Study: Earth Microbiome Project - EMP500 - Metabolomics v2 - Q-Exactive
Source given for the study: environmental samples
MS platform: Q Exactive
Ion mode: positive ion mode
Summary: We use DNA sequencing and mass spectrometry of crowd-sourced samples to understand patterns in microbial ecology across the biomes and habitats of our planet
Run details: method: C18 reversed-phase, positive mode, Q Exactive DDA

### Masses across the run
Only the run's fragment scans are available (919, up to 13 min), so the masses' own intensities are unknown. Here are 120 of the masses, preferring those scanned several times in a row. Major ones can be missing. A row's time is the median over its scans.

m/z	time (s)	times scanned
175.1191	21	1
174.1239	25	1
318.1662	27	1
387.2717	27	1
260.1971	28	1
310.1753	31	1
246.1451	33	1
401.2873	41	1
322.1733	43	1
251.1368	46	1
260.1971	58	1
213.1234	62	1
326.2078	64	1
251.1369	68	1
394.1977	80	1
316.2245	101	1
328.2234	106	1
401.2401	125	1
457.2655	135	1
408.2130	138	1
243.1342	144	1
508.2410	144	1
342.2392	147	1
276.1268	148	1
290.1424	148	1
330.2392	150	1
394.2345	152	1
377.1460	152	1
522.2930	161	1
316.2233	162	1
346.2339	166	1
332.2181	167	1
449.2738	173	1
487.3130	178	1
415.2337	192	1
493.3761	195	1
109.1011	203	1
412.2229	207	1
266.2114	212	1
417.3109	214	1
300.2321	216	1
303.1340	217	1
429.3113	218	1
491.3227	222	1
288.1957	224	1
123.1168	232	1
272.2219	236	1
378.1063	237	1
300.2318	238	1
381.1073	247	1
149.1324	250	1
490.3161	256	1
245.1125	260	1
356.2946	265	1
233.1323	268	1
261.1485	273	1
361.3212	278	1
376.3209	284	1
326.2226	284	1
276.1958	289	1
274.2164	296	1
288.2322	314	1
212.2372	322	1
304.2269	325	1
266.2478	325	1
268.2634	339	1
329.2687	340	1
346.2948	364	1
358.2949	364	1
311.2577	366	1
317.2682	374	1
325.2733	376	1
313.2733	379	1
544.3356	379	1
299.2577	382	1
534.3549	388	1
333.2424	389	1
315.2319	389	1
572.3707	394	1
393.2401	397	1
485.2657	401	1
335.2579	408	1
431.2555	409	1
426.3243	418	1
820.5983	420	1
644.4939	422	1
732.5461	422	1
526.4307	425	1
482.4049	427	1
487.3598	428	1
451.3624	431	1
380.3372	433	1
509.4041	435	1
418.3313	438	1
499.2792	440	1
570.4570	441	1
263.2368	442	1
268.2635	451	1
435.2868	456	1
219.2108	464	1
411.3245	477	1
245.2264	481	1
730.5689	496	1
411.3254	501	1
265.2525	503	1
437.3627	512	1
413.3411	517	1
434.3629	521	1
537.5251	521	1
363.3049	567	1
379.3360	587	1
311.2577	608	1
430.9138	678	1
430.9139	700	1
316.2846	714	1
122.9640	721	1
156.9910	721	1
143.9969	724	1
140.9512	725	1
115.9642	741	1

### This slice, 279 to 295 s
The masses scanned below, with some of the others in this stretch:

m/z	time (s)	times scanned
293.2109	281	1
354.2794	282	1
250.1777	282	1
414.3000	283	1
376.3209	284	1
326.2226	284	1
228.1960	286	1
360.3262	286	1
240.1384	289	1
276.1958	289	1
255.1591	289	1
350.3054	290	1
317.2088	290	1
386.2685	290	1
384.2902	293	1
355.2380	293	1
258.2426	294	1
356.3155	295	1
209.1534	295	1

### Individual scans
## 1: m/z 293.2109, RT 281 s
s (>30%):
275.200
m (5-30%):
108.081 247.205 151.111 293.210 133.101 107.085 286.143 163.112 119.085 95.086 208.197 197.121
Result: Fragment formulas: 275.200 C18H27O2+, 247.205 C17H27O+, 151.111 C10H15O+. Composition C18H29O3+; not identified further. Confidence 0.99.
Chance of each structure for C18H28O3 [M+H]+: FA 18:4+1O, CCC=CCC1C(=O)C=CC1CCCCCCCC(=O)O: 0.13; 10-OPDA, CCC=CCC1C=CC(=O)C1CCCCCCCC(=O)O: 0.03; something else: 0.84

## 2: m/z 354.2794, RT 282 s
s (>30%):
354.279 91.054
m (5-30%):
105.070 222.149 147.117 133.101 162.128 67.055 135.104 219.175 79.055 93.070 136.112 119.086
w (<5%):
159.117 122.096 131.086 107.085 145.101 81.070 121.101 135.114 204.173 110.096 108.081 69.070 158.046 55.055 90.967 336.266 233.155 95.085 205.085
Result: Assigned ions: 105.070 C8H9+, 91.054 C7H7+. Tentative composition C24H36NO+. Confidence 0.64.

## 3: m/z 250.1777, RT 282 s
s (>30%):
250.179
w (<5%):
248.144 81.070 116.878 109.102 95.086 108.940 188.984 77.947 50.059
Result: Composition C13H25NNaO2+; not identified further. Another ion of the same compound would help confirm this.

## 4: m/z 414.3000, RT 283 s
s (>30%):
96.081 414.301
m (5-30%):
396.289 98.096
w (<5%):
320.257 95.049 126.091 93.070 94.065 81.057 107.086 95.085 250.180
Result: Peaks explained: 396.289 C26H38NO2+, 320.257 C20H34NO2+, 98.096 C6H12N+, 96.081 C6H10N+, 95.049 C6H7O+. Composition C26H40NO3+; not identified further. Confidence 0.99.

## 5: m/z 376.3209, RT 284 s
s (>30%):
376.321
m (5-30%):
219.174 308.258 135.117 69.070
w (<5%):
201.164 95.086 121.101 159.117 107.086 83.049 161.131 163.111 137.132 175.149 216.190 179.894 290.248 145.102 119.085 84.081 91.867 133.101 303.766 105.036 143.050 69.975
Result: Assigned product ions: 308.258 C19H34NO2+, 219.174 C15H23O+. Composition C24H42NO2+; not identified further. Confidence 1.00.

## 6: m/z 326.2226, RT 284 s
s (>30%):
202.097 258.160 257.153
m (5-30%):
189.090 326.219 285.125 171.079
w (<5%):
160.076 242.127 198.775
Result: Assigned ions: 258.160 C15H20N3O+, 202.097 C11H12N3O+, 160.076 C10H10NO+. C20H28N3O+; most likely C20H27N3O as [M+H]+. No structure assigned. Confidence 0.82.

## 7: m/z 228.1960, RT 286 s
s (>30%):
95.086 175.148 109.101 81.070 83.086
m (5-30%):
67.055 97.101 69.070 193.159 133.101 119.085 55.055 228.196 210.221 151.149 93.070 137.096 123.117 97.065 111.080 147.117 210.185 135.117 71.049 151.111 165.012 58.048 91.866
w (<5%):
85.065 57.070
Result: Peaks explained: 175.148 C13H19+, 109.101 C8H13+, 95.086 C7H11+, 83.086 C6H11+, 81.070 C6H9+, 67.055 C5H7+. Composition C13H26NO2+; not identified further. Confidence 1.00.

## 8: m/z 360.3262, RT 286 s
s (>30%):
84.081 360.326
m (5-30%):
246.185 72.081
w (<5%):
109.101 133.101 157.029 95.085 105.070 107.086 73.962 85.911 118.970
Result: Fragments: 246.185 C16H24NO+, 84.081 C5H10N+. C24H42NO+; most likely C24H41NO as [M+H]+. No structure assigned. Confidence 0.71.

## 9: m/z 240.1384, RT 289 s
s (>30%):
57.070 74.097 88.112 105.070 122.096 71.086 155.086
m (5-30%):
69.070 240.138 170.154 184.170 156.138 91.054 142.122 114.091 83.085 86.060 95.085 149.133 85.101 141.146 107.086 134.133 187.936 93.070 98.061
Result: Assigned ions: 122.096 C8H12N+, 105.070 C8H9+, 74.097 C4H12N+, 57.070 C4H9+. C16H18NO+; most likely C16H17NO as [M+H]+. No structure assigned. Confidence 0.71.

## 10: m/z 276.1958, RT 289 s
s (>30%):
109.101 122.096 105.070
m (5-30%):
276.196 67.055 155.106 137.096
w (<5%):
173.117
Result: Peaks explained: 155.106 C9H15O2+, 137.096 C9H13O+, 122.096 C8H12N+, 109.101 C8H13+, 105.070 C8H9+, 67.055 C5H7+. C17H26NO2+; most likely C17H25NO2 as [M+H]+. No structure assigned. Confidence 0.93.
Chance of each structure for C17H25NO2 [M+H]+: CC(=O)CCCCCCC(=O)NCCc1ccccc1 (in silico): 0.14; O=C(NCCc1ccccc1)C1CCCCC1CCO: 0.06; something else: 0.80

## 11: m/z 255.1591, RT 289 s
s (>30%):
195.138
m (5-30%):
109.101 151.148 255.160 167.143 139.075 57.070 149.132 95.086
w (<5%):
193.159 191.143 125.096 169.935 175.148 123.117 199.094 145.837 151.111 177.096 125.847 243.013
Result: Neutral losses: C2H4O2 to 195.138, C6H10O4 to 109.101. Fragments: 195.138 C12H19O2+, 151.148 C11H19+, 109.101 C8H13+. C14H23O4+; most likely C14H22O4 as [M+H]+. No structure assigned. Confidence 0.90.

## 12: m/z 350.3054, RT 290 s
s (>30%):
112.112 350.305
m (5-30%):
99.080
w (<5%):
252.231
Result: Fragment formulas: 112.112 C7H14N+, 99.080 C6H11O+. Composition C22H40NO2+; not identified further. Confidence 1.00.

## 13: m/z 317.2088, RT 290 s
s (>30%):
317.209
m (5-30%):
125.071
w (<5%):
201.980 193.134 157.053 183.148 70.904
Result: Composition C18H30NaO3+; not identified further. Another ion of the same compound would help confirm this.

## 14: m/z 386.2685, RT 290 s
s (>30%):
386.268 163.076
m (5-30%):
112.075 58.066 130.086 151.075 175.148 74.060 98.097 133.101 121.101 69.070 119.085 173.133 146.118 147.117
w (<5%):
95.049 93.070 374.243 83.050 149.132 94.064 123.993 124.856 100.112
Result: Peaks explained: 163.076 C10H11O2+, 112.075 C6H10NO+. Tentative composition C24H36NO3+. Confidence 0.74.

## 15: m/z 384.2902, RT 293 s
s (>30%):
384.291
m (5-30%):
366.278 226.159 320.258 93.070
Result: Fragment formulas: 366.278 C25H36NO+, 320.258 C20H34NO2+, 226.159 C16H20N+, 93.070 C7H9+. Composition C25H38NO2+; not identified further. Confidence 0.99.
Chance of each structure for C25H37NO2 [M+H]+: COc1cccc2c1C13CCNC(C2)C12CCC(C3)C(C(C)(O)C(C)(C)C)C2: 0.06; CC(=O)C1(O)CCC2C3CC=C4C=C(N5CCCC5)CCC4(C)C3CCC21C: 0.03; CC12CC3C=CC1C(O)C14CC5CCCNC5C5CCCC51CC4C(O)(C3)C2: 0.03; something else: 0.88

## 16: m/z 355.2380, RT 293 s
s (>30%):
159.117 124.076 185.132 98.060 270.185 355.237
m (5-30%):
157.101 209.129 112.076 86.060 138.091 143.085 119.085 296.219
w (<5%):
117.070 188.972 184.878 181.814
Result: Assigned product ions: 270.185 C18H24NO+, 185.132 C14H17+, 159.117 C12H15+, 157.101 C12H13+, 124.076 C7H10NO+, 98.060 C5H8NO+. Tentative composition C22H31N2O2+. Confidence 0.77.

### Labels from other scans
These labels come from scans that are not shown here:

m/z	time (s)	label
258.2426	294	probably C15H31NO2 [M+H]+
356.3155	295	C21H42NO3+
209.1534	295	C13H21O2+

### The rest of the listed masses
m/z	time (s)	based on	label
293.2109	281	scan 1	C18H29O3+
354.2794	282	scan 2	tentatively C24H36NO+
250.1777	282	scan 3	probably C13H25NNaO2+
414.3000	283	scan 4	C26H40NO3+
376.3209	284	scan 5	C24H42NO2+
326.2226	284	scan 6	probably C20H27N3O [M+H]+
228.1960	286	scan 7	C13H26NO2+
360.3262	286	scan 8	probably C24H41NO [M+H]+
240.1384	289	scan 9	probably C16H17NO [M+H]+
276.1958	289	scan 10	probably C17H25NO2 [M+H]+
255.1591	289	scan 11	probably C14H22O4 [M+H]+
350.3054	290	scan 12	C22H40NO2+
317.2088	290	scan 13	probably C18H30NaO3+
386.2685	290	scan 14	tentatively C24H36NO3+
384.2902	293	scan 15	C25H38NO2+
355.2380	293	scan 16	tentatively C22H31N2O2+